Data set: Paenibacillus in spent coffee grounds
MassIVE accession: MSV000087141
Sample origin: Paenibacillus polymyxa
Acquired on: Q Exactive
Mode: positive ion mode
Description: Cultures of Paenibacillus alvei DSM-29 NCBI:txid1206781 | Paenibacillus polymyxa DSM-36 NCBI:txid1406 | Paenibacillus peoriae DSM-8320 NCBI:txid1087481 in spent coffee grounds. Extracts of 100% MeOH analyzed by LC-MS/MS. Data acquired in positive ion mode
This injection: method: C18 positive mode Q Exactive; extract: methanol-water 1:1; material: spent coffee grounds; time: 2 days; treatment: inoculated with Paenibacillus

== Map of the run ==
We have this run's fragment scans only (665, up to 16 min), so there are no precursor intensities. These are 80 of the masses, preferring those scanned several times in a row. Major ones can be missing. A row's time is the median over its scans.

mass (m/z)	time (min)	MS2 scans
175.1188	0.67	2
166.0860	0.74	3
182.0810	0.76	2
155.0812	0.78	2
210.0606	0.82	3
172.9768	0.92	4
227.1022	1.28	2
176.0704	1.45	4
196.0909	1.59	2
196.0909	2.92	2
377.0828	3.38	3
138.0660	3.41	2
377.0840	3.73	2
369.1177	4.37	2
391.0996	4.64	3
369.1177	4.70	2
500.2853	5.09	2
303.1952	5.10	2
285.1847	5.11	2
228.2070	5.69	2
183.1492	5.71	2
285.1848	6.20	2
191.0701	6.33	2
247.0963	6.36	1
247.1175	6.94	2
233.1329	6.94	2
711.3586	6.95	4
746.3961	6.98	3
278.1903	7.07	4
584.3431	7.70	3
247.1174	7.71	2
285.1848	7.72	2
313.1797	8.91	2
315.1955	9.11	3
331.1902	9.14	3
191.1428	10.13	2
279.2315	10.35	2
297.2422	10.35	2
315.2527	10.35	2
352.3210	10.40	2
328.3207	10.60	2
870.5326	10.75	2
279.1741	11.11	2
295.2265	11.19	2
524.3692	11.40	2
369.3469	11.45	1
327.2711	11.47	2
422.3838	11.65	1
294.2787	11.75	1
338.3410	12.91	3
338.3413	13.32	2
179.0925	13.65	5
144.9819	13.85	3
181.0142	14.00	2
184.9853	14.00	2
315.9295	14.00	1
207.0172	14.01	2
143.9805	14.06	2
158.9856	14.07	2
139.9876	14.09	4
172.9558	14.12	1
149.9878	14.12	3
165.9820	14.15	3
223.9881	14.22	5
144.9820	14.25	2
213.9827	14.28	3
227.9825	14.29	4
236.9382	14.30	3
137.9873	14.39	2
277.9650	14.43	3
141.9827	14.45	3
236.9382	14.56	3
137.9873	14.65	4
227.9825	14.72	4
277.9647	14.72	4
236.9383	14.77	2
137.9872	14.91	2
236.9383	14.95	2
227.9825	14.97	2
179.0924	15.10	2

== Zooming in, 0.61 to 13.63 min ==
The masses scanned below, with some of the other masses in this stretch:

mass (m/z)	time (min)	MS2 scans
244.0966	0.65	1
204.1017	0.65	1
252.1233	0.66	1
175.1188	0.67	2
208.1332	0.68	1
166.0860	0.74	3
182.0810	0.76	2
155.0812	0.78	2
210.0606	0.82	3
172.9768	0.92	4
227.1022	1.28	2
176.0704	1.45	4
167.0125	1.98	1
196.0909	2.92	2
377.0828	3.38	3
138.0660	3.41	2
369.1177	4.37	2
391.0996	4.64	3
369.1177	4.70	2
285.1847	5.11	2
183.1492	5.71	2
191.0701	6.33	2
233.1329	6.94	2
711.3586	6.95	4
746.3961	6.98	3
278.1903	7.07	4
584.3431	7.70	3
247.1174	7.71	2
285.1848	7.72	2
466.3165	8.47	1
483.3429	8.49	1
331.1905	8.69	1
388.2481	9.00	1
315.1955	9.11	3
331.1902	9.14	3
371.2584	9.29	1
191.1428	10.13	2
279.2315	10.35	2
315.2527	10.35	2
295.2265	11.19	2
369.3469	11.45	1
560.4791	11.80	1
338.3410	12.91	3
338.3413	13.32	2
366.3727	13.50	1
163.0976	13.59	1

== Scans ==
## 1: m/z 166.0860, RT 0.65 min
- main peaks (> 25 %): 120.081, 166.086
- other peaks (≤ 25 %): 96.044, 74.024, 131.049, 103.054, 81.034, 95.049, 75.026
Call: The ion is C9H12NO2+. Class: Carboxylic acids and derivatives.
Peaks:
74.024 C2H4NO2+ (loss of C7H8)
96.044 C5H6NO+ (loss of C4H6O)
120.081 C8H10N+ (loss of CH2O2)
166.086 C9H12NO2+ precursor

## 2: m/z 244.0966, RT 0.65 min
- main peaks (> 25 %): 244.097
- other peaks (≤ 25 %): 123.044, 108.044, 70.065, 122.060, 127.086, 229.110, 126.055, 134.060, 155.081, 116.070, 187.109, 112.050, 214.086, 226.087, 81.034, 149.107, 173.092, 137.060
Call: The ion is C14H14NO3+.
Peaks:
70.065 C4H8N+ (loss of C10H6O3)
81.034 C5H5O+ (loss of C9H9NO2)
108.044 C6H6NO+ (loss of C8H8O2)
122.060 C7H8NO+ (loss of C7H6O2)
123.044 C7H7O2+ (loss of C7H7NO)
126.055 C6H8NO2+ (loss of C8H6O)
134.060 C8H8NO+ (loss of C6H6O2)
137.060 C8H9O2+ (loss of C6H5NO)
214.086 C13H12NO2+ (loss of CH2O)
226.087 C14H12NO2+ (loss of H2O)
244.097 C14H14NO3+ precursor

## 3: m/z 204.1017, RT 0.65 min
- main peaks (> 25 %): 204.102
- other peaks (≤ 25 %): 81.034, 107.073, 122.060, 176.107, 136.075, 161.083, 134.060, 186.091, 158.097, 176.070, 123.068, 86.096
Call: The ion is C12H14NO2+.
Peaks:
81.034 C5H5O+ (loss of C7H9NO)
107.073 C7H9N+•
122.060 C7H8NO+ (loss of C5H6O)
134.060 C8H8NO+ (loss of C4H6O)
136.075 C8H10NO+ (loss of C4H4O)
158.097 C11H12N+ (loss of CH2O2)
176.070 C10H10NO2+ (loss of C2H4)
176.107 C11H14NO+ (loss of CO)
186.091 C12H12NO+ (loss of H2O)
204.102 C12H14NO2+ precursor

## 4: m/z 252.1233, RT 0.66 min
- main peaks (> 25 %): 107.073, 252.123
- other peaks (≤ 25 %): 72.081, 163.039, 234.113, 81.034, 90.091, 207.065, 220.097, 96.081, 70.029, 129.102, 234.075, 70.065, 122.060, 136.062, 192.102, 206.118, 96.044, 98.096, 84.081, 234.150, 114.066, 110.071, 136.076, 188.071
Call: Ion formula probably C13H18NO4+.
Peaks:
72.081 C4H10N+ (loss of C9H8O4)
81.034 C5H5O+ (loss of C8H13NO3)
90.091 C4H12NO+ (loss of C9H6O3)
107.073 C7H9N+•
163.039 C9H7O3+ (loss of C4H11NO)
207.065 C11H11O4+ (loss of C2H7N)
220.097 C12H14NO3+ (loss of CH4O)
234.113 C13H16NO3+ (loss of H2O)
252.123 C13H18NO4+ precursor

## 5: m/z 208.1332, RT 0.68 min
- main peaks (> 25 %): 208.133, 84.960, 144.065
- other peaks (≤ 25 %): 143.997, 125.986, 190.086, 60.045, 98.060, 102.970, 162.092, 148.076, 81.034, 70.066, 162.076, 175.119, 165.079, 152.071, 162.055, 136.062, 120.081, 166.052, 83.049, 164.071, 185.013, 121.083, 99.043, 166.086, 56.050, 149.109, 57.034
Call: Ion formula probably C12H18NO2+.

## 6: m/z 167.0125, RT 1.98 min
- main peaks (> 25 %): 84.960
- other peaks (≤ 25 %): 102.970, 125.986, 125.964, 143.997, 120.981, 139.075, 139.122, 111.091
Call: Likely inorganic or metal-containing ion.

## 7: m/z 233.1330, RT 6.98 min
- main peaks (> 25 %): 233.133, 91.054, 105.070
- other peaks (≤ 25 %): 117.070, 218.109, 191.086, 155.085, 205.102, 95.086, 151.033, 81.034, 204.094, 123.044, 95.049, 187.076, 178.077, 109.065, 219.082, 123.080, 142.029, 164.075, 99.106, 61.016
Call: Ion formula probably C18H17+.
Peaks:
91.054 C7H7+ (loss of C11H10)
95.086 C7H11+ (loss of C11H6)
105.070 C8H9+ (loss of C10H8)
117.070 C9H9+ (loss of C9H8)
155.085 C12H11+ (loss of C6H6)
191.086 C15H11+ (loss of C3H6)
204.094 C16H12+•
218.109 C17H14+•
233.133 C18H17+ precursor

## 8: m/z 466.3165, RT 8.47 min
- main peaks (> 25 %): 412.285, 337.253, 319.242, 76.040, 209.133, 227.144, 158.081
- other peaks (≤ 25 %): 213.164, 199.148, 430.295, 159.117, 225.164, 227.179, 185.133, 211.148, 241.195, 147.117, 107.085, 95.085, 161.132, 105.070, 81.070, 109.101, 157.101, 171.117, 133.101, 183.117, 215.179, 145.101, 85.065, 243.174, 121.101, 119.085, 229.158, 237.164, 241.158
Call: C26H43NO6, seen as [M+H]+. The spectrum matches glycocholic acid, CC(CCC(=O)NCC(=O)O)C1CCC2C3C(O)CC4CC(O)CCC4(C)C3CC(O)C12C (MSI level 2). Stereochemistry is not determined. Compound class: Lipids and lipid-like molecules > Steroids and steroid derivatives.
Peaks:
76.040 C2H6NO2+
81.070 C6H9+
85.065 C5H9O+
95.085 C7H11+
105.070 C8H9+
107.085 C8H11+
109.101 C8H13+
119.085 C9H11+
121.101 C9H13+
133.101 C10H13+
145.101 C11H13+
147.117 C11H15+
157.101 C12H13+
158.081 C7H12NO3+ from *C(C)CCC(=O)NCC(=O)O
159.117 C12H15+
161.132 C12H17+
171.117 C13H15+
183.117 C14H15+
185.133 C14H17+
199.148 C15H19+
209.133 C16H17+
211.148 C16H19+
213.164 C16H21+
215.179 C16H23+
225.164 C17H21+
227.144 C16H19O+
227.179 C17H23+
229.158 C16H21O+
237.164 C18H21+
241.195 C18H25+
319.242 C24H31+
337.253 C24H33O+
412.285 C26H38NO3+ (loss of 3 H2O)
430.295 C26H40NO4+ (loss of 2 H2O)

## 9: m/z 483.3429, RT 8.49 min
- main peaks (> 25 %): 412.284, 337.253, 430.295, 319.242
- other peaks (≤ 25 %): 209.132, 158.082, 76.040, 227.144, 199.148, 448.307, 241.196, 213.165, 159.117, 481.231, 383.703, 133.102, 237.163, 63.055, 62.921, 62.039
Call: Appears at about the same time as scan 8, and together they fit one molecule, C26H43NO6, as [M+H]+ there and [M+NH4]+ here. Tentatively glycocholic acid, CC(CCC(=O)NCC(=O)O)C1CCC2C3C(O)CC4CC(O)CCC4(C)C3CC(O)C12C (C26H43NO6, [M+NH4]+). Class: Steroids and steroid derivatives.
Possible structures for C26H43NO6 [M+NH4]+ (probability):
glycocholic acid, CC(CCC(=O)NCC(=O)O)C1CCC2C3C(O)CC4CC(O)CCC4(C)C3CC(O)C12C, p=0.70
glycohyocholic acid, CC(CCC(=O)NCC(=O)O)C1CCC2C3C(O)C(O)C4CC(O)CCC4(C)C3CCC12C, p=0.06
CC(CCC(=O)NCC(=O)O)C1CCC2C3(O)CCC4CC(O)CCC4(C)C3CC(O)C12C, p=0.03
not listed, p=0.21
Peaks:
76.040 C2H6NO2+
133.102 C10H13+
158.082 C7H12NO3+
159.117 C12H15+
199.148 C15H19+
209.132 C16H17+
237.163 C18H21+
319.242 C24H31+
337.253 C24H33O+
412.284 C26H38NO3+
430.295 C26H40NO4+ (loss of 2 H2O + NH3)

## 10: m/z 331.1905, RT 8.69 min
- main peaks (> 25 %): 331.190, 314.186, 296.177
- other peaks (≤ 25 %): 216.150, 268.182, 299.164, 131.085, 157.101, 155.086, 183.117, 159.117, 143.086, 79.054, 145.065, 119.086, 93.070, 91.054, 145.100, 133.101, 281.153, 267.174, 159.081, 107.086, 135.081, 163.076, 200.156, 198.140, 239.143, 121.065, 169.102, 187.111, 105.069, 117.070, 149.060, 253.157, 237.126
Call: The ion is C20H27O4+.
Peaks:
79.054 C6H7+
91.054 C7H7+
93.070 C7H9+
105.069 C8H9+
107.086 C8H11+
117.070 C9H9+
119.086 C9H11+
121.065 C8H9O+
131.085 C10H11+
133.101 C10H13+ (loss of C10H14O4)
135.081 C9H11O+ (loss of C11H16O3)
143.086 C11H11+ (loss of C9H16O4)
145.065 C10H9O+ (loss of C10H18O3)
145.100 C11H13+ (loss of C9H14O4)
149.060 C9H9O2+ (loss of C11H18O2)
155.086 C12H11+ (loss of C8H16O4)
157.101 C12H13+ (loss of C8H14O4)
159.081 C11H11O+ (loss of C9H16O3)
159.117 C12H15+ (loss of C8H12O4)
163.076 C10H11O2+ (loss of C10H16O2)
169.102 C13H13+ (loss of C7H14O4)
183.117 C14H15+ (loss of C6H12O4)
187.111 C13H15O+ (loss of C7H12O3)
198.140 C15H18+•
200.156 C15H20+•
216.150 C15H20O+•
239.143 C17H19O+ (loss of C3H8O3)
267.174 C19H23O+ (loss of CH2O2 + H2O)
268.182 C19H24O+•
281.153 C19H21O2+
296.177 C20H24O2+•
299.164 C19H23O3+ (loss of CH4O)
331.190 C20H27O4+ precursor

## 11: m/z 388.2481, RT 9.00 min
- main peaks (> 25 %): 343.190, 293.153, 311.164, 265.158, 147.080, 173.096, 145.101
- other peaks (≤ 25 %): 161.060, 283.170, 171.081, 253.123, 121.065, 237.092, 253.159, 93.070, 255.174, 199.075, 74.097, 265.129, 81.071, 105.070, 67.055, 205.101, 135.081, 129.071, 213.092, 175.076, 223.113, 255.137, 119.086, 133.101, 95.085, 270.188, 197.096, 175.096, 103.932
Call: Precursor loses C2H7N to 343.190. Ranked ion formulas (unconfirmed): C23H34NO4+, score 0.71. Under C23H34NO4+: peaks explained: 343.190 C21H27O4+, 311.164 C20H23O3+, 293.153 C20H21O2+, 255.174 C18H23O+, 255.137 C17H19O2+, 253.159 C18H21O+, 205.101 C16H13+, 199.075 C13H11O2+, 197.096 C14H13O+, 175.096 C8H15O4+, 175.076 C11H11O2+, 173.096 C12H13O+, 171.081 C12H11O+, 161.060 C10H9O2+, 147.080 C10H11O+, 145.101 C11H13+, 135.081 C9H11O+, 133.101 C10H13+, 121.065 C8H9O+, 119.086 C9H11+, 105.070 C8H9+, 95.085 C7H11+, 93.070 C7H9+, 81.071 C6H9+, 74.097 C4H12N+, 67.055 C5H7+. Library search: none.

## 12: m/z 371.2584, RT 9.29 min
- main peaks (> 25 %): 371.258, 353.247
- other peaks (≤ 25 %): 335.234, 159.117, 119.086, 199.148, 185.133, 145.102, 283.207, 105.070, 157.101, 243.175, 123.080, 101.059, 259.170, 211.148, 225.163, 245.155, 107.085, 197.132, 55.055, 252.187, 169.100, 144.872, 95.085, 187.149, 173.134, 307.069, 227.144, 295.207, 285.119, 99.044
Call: Likely 3-Dehydrocholic acid, CC(CCC(=O)O)C1CCC2C3C(O)CC4CC(=O)CCC4(C)C3CC(O)C12C or a close isomer (C24H38O5, [M+H-2H2O]+). Class: Steroids and steroid derivatives.
Possible structures (probability):
3-Dehydrocholic acid, CC(CCC(=O)O)C1CCC2C3C(O)CC4CC(=O)CCC4(C)C3CC(O)C12C as [M+H-2H2O]+, p=0.44
3-Oxo-5beta-chola-7,11-dien-24-oic Acid, CC(CCC(=O)O)C1CCC2C3=CCC4CC(=O)CCC4(C)C3C=CC21C as [M+H]+, p=0.10
CC(CCC(=O)O)C1CCC2C3CCC4CC(O)CC(=O)C4(C)C3CC(O)C12C as [M+H-2H2O]+, p=0.04
not listed, p=0.42
Peaks:
55.055 C4H7+
95.085 C7H11+
99.044 C5H7O2+
101.059 C5H9O2+
105.070 C8H9+
107.085 C8H11+
119.086 C9H11+
123.080 C8H11O+
145.102 C11H13+
157.101 C12H13+
159.117 C12H15+
169.100 C13H13+
185.133 C14H17+ (loss of C10H18O3)
197.132 C15H17+ (loss of C9H18O3)
199.148 C15H19+ (loss of C9H16O3)
211.148 C16H19+ (loss of C8H16O3)
225.163 C17H21+ (loss of C7H14O3)
243.175 C17H23O+ (loss of C7H12O2)
259.170 C17H23O2+ (loss of C7H12O)
353.247 C24H33O2+ (loss of H2O)
371.258 C24H35O3+ precursor

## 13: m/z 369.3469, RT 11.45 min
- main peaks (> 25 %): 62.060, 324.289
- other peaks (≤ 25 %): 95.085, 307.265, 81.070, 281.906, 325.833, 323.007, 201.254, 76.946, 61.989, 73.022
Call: Likely the lipid NAE 20:2 (C22H41NO2, [M+NH4]+).
Peaks:
62.060 C2H8NO+
81.070 C6H9+
95.085 C7H11+
324.289 C20H38NO2+ (loss of C2H7N)

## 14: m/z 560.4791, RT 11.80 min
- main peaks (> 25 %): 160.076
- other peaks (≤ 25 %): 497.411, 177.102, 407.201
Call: Ion formula probably C34H62N3O3+. Class: Indoles and derivatives.
Peaks:
160.076 C10H10NO+
177.102 C10H13N2O+
497.411 C32H53N2O2+

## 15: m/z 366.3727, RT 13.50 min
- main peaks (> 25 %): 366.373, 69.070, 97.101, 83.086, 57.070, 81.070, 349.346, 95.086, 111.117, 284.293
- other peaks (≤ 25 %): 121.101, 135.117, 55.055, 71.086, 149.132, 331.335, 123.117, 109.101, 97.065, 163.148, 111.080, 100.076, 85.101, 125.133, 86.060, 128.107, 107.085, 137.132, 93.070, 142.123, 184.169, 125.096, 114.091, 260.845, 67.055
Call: Likely formula C24H47NO ([M+H]+, ion C24H48NO+). Class: Fatty Acyls.
Peaks:
55.055 C4H7+
57.070 C4H9+
67.055 C5H7+
69.070 C5H9+
71.086 C5H11+
81.070 C6H9+
83.086 C6H11+
85.101 C6H13+
86.060 C4H8NO+
93.070 C7H9+
95.086 C7H11+
97.065 C6H9O+
97.101 C7H13+
100.076 C5H10NO+
107.085 C8H11+
109.101 C8H13+
111.080 C7H11O+
111.117 C8H15+
114.091 C6H12NO+
121.101 C9H13+
123.117 C9H15+
125.096 C8H13O+
125.133 C9H17+
128.107 C7H14NO+
135.117 C10H15+
137.132 C10H17+
142.123 C8H16NO+
149.132 C11H17+
163.148 C12H19+
184.169 C11H22NO+ (loss of C13H26)
331.335 C24H43+ (loss of H2O + NH3)
349.346 C24H45O+ (loss of NH3)
366.373 C24H48NO+ precursor

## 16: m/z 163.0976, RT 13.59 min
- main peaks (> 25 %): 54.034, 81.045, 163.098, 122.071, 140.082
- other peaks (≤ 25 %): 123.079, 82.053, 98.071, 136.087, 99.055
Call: Likely formula C8H10N4 ([M+H]+, ion C8H11N4+).
Peaks:
54.034 C3H4N+ (loss of C5H7N3)
81.045 C4H5N2+ (loss of C4H6N2)
98.071 C4H8N3+ (loss of C4H3N)
122.071 C6H8N3+ (loss of C2H3N)
163.098 C8H11N4+ precursor

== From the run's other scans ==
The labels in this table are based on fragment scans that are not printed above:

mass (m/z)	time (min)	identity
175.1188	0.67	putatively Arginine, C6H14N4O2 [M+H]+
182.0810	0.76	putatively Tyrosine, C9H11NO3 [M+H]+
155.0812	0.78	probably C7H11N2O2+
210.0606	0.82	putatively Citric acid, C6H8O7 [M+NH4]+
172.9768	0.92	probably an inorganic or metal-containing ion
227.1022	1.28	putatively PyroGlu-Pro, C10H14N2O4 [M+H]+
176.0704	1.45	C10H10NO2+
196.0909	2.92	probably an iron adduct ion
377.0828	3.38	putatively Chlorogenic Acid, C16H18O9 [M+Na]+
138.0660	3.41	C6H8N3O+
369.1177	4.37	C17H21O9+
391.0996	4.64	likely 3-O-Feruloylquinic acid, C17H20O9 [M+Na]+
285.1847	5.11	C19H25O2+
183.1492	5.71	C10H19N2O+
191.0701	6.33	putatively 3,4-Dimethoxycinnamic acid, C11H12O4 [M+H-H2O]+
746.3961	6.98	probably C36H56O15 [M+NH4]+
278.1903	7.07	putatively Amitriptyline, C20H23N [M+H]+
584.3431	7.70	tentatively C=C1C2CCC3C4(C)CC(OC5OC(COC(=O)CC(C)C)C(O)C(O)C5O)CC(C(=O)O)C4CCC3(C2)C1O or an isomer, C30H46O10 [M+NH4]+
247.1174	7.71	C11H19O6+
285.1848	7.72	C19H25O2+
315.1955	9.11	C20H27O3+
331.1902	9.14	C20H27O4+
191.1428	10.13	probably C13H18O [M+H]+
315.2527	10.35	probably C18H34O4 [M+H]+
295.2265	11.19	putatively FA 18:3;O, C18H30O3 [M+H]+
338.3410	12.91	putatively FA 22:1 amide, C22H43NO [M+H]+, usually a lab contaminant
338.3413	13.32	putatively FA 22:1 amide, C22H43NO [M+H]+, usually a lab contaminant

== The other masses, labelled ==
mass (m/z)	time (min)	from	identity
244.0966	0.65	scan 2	C14H14NO3+
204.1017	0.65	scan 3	C12H14NO2+
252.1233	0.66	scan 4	tentatively C13H18NO4+
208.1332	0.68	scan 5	tentatively C12H18NO2+
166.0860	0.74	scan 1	C9H12NO2+
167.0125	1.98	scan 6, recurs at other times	probably an inorganic or metal-containing ion (perhaps background, or a peak's tail)
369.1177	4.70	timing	probably [M+H]+ of the molecule that gives 391.0996 (likely 3-O-Feruloylquinic acid)
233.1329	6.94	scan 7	tentatively C18H17+
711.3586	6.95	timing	probably [M+H-H2O]+ of the molecule that gives 746.3961 (C36H56O15)
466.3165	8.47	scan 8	putatively glycocholic acid, C26H43NO6 [M+H]+
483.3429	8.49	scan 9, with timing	probably [M+NH4]+ of the molecule that gives 466.3165 (putatively glycocholic acid)
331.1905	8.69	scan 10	C20H27O4+
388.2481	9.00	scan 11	unknown
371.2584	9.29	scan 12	likely 3-Dehydrocholic acid or an isomer, C24H38O5 [M+H-2H2O]+
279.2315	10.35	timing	probably [M+H-2H2O]+ of the molecule that gives 315.2527 (C18H34O4)
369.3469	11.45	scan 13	likely NAE 20:2, C22H41NO2 [M+NH4]+
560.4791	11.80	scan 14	tentatively C34H62N3O3+
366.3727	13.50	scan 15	probably C24H47NO [M+H]+
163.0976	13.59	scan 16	probably C8H10N4 [M+H]+

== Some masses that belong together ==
- At 4.64 min, 2 masses probably come from one molecule, likely 3-O-Feruloylquinic acid (C17H20O9): 391.0996 [M+Na]+ and 369.1177 [M+H]+.
- At 6.98 min, 2 masses probably come from one molecule, C36H56O15: 746.3961 [M+NH4]+ and 711.3586 [M+H-H2O]+.
- At 8.47 min, 2 masses probably come from one molecule, putatively glycocholic acid (C26H43NO6): 466.3165 [M+H]+ and 483.3429 [M+NH4]+.
- At 10.35 min, 2 masses probably come from one molecule, C18H34O4: 315.2527 [M+H]+ and 279.2315 [M+H-2H2O]+.